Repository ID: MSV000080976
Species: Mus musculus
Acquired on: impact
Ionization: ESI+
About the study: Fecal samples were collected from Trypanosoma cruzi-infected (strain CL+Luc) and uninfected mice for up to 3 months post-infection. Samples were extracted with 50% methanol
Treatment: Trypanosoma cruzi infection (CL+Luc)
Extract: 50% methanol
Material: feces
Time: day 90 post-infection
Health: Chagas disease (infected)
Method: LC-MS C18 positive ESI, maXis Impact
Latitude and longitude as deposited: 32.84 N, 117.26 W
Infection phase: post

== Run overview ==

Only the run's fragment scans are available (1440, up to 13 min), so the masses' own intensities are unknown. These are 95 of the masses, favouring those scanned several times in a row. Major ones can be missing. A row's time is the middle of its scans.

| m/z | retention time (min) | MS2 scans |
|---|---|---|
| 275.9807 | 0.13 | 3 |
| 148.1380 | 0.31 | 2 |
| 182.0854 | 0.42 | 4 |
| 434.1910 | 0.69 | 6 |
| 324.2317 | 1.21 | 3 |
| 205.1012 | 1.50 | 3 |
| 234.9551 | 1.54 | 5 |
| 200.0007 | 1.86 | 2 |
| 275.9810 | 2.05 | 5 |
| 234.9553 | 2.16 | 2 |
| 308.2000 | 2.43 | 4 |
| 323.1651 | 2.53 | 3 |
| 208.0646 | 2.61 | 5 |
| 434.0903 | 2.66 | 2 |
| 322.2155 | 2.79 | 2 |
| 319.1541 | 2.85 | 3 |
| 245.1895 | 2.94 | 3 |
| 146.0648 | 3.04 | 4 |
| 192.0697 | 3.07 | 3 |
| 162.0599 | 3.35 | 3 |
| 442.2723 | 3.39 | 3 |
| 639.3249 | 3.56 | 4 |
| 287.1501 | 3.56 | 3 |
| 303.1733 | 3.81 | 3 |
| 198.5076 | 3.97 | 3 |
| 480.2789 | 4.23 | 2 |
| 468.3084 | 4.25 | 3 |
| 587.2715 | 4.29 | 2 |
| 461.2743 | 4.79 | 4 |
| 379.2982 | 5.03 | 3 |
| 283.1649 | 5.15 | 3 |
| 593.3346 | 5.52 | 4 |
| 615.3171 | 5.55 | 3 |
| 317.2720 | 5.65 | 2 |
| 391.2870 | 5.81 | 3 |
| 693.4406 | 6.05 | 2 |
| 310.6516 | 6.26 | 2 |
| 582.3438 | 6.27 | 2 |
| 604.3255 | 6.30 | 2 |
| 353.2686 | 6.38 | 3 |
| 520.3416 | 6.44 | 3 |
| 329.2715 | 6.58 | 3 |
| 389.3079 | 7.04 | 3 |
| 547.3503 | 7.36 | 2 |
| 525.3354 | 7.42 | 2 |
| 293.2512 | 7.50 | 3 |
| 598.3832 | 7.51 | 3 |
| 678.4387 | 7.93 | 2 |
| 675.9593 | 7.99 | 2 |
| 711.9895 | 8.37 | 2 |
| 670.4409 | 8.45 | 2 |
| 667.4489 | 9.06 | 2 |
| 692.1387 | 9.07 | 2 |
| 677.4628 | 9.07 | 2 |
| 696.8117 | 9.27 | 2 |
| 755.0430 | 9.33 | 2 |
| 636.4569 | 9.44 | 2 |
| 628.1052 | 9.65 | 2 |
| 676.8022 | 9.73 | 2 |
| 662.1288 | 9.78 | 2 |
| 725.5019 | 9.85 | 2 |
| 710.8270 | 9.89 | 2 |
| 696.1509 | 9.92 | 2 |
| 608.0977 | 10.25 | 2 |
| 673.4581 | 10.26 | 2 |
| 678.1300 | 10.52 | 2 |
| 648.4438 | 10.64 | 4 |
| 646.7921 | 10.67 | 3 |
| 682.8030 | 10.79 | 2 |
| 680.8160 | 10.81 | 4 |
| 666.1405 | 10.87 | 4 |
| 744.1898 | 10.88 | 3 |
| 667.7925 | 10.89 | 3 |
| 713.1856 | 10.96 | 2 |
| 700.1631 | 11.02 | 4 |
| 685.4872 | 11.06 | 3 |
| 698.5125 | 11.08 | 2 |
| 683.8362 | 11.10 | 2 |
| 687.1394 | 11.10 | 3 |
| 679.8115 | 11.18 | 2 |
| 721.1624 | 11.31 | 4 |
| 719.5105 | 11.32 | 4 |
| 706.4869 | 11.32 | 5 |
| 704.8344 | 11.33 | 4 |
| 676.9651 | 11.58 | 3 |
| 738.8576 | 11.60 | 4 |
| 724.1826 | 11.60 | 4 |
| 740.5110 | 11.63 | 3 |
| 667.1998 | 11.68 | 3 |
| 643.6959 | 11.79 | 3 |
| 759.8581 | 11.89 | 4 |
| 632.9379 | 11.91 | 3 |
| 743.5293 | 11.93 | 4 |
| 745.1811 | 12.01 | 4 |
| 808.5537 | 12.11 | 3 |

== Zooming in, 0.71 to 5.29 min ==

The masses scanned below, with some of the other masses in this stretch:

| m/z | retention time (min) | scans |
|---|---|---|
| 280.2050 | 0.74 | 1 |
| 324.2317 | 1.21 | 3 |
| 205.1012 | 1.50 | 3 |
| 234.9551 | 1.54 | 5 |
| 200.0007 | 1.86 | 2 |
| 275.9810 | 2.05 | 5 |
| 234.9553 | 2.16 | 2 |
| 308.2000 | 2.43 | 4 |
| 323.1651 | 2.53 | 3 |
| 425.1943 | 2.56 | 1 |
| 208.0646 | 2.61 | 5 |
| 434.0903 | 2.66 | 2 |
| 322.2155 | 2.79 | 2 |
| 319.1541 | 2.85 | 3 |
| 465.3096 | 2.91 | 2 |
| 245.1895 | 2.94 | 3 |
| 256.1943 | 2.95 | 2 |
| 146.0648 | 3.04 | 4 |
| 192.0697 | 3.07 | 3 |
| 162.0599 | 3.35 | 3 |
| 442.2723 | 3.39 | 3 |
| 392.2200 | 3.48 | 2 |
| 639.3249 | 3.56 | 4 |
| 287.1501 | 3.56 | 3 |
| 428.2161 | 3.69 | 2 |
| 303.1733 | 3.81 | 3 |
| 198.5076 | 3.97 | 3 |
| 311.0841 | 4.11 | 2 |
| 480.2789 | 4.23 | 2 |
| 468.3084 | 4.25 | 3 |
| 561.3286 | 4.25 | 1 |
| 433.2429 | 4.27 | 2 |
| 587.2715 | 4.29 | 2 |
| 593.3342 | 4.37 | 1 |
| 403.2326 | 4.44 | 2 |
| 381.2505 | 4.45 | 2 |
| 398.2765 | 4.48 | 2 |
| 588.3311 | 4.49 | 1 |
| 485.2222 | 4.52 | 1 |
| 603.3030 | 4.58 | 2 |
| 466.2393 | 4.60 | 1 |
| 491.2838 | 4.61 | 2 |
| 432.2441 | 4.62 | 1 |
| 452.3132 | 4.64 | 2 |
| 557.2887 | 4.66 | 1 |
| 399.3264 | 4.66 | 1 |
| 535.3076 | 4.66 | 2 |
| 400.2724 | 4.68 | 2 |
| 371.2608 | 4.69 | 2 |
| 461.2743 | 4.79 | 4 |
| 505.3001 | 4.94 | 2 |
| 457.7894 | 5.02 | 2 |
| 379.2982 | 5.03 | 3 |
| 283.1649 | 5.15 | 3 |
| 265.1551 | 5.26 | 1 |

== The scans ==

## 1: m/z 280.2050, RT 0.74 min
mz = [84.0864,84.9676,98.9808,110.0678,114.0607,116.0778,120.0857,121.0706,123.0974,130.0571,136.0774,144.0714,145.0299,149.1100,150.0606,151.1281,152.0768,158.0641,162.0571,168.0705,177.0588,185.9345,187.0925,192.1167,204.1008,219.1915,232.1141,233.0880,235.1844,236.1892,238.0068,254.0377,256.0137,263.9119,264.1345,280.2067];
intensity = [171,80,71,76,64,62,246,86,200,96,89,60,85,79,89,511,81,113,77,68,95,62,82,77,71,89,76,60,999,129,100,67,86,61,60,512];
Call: Precursor loses CH3NO to 235.1844. Low-mass fragments fit 136.0774 C8H10NO+. Formula: undetermined. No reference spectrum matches.

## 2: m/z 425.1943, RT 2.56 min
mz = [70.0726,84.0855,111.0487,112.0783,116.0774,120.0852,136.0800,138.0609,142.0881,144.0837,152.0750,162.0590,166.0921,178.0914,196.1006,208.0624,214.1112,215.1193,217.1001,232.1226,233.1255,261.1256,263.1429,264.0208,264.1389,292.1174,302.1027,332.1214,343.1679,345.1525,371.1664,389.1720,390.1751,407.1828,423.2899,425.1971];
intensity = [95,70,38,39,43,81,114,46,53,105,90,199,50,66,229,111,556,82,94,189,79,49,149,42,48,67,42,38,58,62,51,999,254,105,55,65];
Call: Precursor loses H2O to 407.1828, 2 H2O to 389.1720. Low-mass fragments fit 142.0881 C7H12NO2+. Formula: undetermined. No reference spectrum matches.

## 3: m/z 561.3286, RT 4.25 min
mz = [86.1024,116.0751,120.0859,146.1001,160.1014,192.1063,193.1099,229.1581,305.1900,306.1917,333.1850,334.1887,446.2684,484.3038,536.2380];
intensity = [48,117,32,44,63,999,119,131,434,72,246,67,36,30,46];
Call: Best ion formula, uncertain: C29H45N4O7+.

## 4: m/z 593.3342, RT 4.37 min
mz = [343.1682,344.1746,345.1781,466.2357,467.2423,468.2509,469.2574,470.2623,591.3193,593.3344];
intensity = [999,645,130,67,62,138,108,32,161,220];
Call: Likely formula C33H44N4O6 ([M+H]+, ion C33H45N4O6+). (p = 0.88). Likely class: Tetrapyrroles and derivatives.
Structure candidates for C33H44N4O6 [M+H]+, most likely first:
- 0.12 CCC1=C(C)C(=O)NC1CC1=NC(=Cc2[nH]c(CC3NC(=O)C(CC)C3C)c(C)c2CCC(=O)O)C(CCC(=O)O)=C1C (in silico)
- 0.04 CCC=C(C)C(Cc1[nH]c(C=C2N=C(CC3NC(=O)C(C)=C3CC)C(C)=C2CCC(=O)O)c(CCC(=O)O)c1C)NC=O
- 0.84 something else
Fragment ions:
- 593.3344 C33H45N4O6+ (precursor)
- 469.2574 C26H35N3O5+•
- 468.2509 C26H34N3O5+
- 466.2357 C26H32N3O5+
- 344.1746 C19H24N2O4+•
- 343.1682 C19H23N2O4+

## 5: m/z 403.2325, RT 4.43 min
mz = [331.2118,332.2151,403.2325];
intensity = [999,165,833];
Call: Likely formula C18H36O8 ([M+Na]+, ion C18H36NaO8+). (p = 0.85)

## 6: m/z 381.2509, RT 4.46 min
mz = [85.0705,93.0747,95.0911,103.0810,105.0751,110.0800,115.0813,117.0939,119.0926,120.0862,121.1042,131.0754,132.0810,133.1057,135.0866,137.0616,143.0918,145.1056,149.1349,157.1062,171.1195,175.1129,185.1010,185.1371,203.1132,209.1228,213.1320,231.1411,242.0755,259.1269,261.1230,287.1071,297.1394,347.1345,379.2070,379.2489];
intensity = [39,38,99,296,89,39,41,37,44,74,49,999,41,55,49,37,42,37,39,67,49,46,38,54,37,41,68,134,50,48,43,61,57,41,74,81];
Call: Elutes with scan 5, and together they fit one molecule, C18H36O8, as [M+Na]+ there and [M+H]+ here. So this ion is probably C18H37O8+.

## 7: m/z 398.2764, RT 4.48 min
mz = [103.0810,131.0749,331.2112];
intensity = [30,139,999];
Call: Comes out with scan 5, and the two masses fit one molecule, C18H36O8, as [M+Na]+ there and [M+NH4]+ here. So this ion is probably C18H40NO8+.

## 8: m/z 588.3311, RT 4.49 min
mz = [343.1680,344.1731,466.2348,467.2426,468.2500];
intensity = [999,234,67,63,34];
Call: Ranked ion formulas (unconfirmed): C29H51NO9P+, score 0.11. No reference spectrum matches.

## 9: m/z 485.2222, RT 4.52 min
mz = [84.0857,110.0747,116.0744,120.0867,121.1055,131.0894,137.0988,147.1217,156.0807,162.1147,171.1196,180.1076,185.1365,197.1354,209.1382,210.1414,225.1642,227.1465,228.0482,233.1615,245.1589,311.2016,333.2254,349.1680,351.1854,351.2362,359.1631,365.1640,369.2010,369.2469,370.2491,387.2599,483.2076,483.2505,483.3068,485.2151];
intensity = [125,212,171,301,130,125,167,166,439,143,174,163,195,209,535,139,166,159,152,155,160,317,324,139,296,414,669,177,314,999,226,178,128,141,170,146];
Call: The ion is C24H37O8S+. This scan alone may not settle the call.

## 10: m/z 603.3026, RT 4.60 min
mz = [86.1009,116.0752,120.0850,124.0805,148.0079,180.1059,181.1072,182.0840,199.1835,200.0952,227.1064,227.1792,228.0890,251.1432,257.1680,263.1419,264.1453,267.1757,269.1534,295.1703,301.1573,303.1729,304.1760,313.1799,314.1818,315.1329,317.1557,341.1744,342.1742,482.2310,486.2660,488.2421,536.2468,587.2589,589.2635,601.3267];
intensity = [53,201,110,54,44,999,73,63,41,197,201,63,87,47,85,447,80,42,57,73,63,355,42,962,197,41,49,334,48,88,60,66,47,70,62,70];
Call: Best ion formula, uncertain: C30H43N4O9+. (p = 0.53).
Fragment ions:
- 488.2421 C25H34N3O7+
- 482.2310 C26H32N3O6+
- 342.1742 C20H24NO4+
- 341.1744 C16H25N2O6+
- 315.1329 C12H19N4O6+
- 303.1729 C17H23N2O3+
- 301.1573 C17H21N2O3+
- 295.1703 C20H23O2+
- 267.1757 C19H23O+
- 263.1419 C14H19N2O3+
- 257.1680 C16H21N2O+
- 228.0890 C10H14NO5+
- 227.1064 C13H13N3O+•
- 200.0952 C12H12N2O+•

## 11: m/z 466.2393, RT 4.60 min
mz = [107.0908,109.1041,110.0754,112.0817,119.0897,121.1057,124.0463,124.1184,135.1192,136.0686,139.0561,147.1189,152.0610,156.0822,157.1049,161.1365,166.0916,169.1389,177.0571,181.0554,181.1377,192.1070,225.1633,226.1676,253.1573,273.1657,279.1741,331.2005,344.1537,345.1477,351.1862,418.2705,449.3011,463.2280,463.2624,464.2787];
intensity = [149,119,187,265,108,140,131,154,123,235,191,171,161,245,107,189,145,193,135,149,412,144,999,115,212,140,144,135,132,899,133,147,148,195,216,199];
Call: Best ion formula, uncertain: C23H36N3O5S+. This scan alone may not settle the call.

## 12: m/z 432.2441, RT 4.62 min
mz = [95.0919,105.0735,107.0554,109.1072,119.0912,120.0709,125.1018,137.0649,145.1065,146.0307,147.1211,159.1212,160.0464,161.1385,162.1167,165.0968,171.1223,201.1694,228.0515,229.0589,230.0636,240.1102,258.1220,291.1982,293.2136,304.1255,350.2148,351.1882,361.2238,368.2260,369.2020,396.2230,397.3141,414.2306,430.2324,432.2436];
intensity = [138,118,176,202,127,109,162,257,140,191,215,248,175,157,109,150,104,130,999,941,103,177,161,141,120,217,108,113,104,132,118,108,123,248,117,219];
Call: Precursor loses 2 H2O to 396.2230, CH2O2 + H2O to 368.2260. Formula: undetermined. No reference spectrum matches.

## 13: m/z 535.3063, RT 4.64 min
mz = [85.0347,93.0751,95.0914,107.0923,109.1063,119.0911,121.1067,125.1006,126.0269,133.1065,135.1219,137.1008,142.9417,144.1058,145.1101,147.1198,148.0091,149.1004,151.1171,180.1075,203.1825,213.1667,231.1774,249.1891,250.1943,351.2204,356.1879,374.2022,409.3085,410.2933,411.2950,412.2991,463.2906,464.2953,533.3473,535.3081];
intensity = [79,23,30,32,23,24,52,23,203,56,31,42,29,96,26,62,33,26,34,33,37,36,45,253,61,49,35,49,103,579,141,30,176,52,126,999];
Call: Best ion formula, uncertain: C25H47N2O8S+. (p = 0.64).
Structure candidates for C25H46N2O8S [M+H]+, most likely first:
- 0.22 C[N+](C)(C)CC(CC(=O)[O-])OC(=O)CCCCCCCC=CCCCCCC(=O)NCCS(=O)(=O)O (in silico)
- 0.78 something else
Fragment ions:
- 535.3081 C25H47N2O8S+ (precursor)
- 409.3085 C23H41N2O4+
- 374.2022 C18H32NO5S+
- 249.1891 C13H29O2S+
- 180.1075 C7H18NO2S+
- 149.1004 C7H17OS+

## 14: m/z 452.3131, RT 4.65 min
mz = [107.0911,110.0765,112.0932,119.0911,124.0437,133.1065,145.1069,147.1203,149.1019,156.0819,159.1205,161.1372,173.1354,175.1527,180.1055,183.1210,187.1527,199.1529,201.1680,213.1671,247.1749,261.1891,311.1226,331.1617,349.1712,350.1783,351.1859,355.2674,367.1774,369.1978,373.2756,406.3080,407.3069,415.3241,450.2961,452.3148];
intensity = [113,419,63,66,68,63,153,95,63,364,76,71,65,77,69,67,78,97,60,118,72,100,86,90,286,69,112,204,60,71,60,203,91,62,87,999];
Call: Best ion formula, uncertain: C24H42N3O5+. This scan alone may not settle the call.

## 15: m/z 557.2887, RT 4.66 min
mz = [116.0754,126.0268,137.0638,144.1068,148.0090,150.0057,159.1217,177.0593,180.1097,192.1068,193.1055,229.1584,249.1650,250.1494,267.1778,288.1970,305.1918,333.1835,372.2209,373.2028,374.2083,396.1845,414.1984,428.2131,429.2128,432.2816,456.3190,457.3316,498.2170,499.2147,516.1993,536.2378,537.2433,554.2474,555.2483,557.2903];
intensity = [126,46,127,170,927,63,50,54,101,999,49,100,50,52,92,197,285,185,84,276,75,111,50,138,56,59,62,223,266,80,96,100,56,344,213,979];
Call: Best ion formula, uncertain: C25H46N2NaO8S+. This ion alone may not settle the call. (p = 0.72).
Fragment ions:
- 557.2903 C25H46N2NaO8S+ (precursor)
- 499.2147 C21H36N2NaO8S+ loss of C4H10
- 498.2170 C22H37NNaO8S+ loss of C3H9N
- 457.3316 C24H45N2O6+ loss of CHNaO2S
- 432.2816 C22H42NO5S+
- 414.1984 C20H32NO6S+
- 396.1845 C18H31NNaO5S+
- 333.1835 C13H30N2NaO4S+
- 250.1494 C11H24NO3S+
- 229.1584 C14H22NaO+
- 193.1055 C12H17S+
- 192.1068 C8H18NO2S+
- 177.0593 C7H13O3S+
- 159.1217 C9H19S+
- 137.0638 C5H13O2S+

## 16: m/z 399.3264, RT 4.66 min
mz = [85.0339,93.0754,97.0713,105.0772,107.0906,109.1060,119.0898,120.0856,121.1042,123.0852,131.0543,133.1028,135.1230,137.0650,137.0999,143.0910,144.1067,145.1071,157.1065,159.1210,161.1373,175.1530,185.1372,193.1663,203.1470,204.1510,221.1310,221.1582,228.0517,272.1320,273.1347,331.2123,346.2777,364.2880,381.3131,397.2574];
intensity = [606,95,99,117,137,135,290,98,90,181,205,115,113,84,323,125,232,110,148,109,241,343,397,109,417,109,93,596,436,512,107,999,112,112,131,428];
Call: Best ion formula, uncertain: C27H43O2+. This scan alone may not settle the call. Much of the strong signal is not assigned to this ion.

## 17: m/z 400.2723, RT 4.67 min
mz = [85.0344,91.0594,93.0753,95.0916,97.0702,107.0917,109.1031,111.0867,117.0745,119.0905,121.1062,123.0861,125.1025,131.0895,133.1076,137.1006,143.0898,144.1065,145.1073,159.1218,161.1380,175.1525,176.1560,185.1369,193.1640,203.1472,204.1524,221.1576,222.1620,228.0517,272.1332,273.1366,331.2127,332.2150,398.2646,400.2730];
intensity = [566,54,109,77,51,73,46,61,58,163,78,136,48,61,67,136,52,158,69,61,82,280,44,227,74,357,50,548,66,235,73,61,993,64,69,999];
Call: The ion is C21H38NO6+. Much of the strong signal is not assigned to this ion.

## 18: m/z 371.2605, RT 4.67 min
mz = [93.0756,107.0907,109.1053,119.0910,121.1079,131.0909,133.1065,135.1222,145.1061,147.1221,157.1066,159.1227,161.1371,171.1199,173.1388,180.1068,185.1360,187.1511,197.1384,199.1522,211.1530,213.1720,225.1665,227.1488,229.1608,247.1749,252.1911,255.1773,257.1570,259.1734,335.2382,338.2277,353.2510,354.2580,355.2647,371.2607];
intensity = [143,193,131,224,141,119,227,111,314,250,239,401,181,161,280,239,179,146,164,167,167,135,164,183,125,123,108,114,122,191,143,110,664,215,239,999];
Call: The ion is C24H35O3+. Much of the strong signal is not assigned to this ion.

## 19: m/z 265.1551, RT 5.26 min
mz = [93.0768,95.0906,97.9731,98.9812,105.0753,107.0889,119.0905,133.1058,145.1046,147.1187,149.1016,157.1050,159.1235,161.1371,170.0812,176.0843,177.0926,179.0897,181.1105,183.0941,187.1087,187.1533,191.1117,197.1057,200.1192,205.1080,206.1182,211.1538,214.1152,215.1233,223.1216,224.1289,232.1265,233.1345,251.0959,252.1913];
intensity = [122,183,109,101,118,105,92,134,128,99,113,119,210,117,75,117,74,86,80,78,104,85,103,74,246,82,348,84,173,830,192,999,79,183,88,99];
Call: Precursor loses C6H6 to 187.1087. Low-mass fragments fit 147.1187 C11H15+. Formula: undetermined. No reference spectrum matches.

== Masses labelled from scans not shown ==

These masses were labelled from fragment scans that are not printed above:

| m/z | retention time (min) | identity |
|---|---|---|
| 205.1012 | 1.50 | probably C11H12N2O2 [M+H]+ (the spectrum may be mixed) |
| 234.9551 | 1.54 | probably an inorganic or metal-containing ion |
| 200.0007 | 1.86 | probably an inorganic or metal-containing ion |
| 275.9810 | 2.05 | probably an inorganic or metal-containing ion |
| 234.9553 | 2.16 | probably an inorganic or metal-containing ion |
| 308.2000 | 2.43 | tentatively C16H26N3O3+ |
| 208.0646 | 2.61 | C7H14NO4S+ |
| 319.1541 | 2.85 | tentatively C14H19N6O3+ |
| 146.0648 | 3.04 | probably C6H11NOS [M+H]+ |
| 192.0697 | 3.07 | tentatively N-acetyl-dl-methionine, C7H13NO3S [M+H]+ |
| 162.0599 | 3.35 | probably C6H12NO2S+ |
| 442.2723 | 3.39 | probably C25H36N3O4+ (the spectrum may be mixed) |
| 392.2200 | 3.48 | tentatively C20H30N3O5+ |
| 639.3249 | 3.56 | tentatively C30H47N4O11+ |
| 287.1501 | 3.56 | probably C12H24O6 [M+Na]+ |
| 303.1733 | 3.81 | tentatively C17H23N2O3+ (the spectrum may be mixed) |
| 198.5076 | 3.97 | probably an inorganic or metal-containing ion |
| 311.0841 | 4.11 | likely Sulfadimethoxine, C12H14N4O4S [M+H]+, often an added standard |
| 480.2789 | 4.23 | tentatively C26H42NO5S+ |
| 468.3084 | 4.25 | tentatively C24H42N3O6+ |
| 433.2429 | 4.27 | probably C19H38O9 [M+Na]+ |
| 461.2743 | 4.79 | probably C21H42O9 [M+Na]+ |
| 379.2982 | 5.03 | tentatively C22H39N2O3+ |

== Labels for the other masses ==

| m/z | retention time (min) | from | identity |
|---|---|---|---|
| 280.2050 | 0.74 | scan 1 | no label |
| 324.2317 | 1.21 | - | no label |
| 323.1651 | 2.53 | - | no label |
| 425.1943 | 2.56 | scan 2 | no label |
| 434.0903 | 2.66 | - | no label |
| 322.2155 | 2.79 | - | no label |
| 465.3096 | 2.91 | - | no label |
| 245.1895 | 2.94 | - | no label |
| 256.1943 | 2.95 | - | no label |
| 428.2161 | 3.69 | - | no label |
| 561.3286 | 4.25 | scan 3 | tentatively C29H45N4O7+ |
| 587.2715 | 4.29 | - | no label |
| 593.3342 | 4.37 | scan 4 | probably C33H44N4O6 [M+H]+ |
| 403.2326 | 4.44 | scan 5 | probably C18H36O8 [M+Na]+ |
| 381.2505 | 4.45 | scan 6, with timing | probably [M+H]+ of the molecule that gives 403.2326 (C18H36O8) |
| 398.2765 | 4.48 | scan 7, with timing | probably [M+NH4]+ of the molecule that gives 403.2326 (C18H36O8) |
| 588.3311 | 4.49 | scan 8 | no label |
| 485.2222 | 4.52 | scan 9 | probably C24H37O8S+ |
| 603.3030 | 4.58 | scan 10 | tentatively C30H43N4O9+ |
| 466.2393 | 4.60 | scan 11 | tentatively C23H36N3O5S+ |
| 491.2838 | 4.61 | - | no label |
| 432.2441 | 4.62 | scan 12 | no label |
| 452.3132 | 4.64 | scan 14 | tentatively C24H42N3O5+ |
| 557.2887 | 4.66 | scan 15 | tentatively C25H46N2NaO8S+ |
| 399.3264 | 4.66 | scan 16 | tentatively C27H43O2+ (the spectrum may be mixed) |
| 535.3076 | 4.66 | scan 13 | tentatively C25H47N2O8S+ |
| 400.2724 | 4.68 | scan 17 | probably C21H38NO6+ (the spectrum may be mixed) |
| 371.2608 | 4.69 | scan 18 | probably C24H35O3+ (the spectrum may be mixed) |
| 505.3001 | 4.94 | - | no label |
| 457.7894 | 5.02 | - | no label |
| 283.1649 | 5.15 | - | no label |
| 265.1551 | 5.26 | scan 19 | no label |

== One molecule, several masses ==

- At 4.44 min, 3 masses probably come from one molecule, C18H36O8: 403.2326 [M+Na]+, 381.2505 [M+H]+ and 398.2765 [M+NH4]+.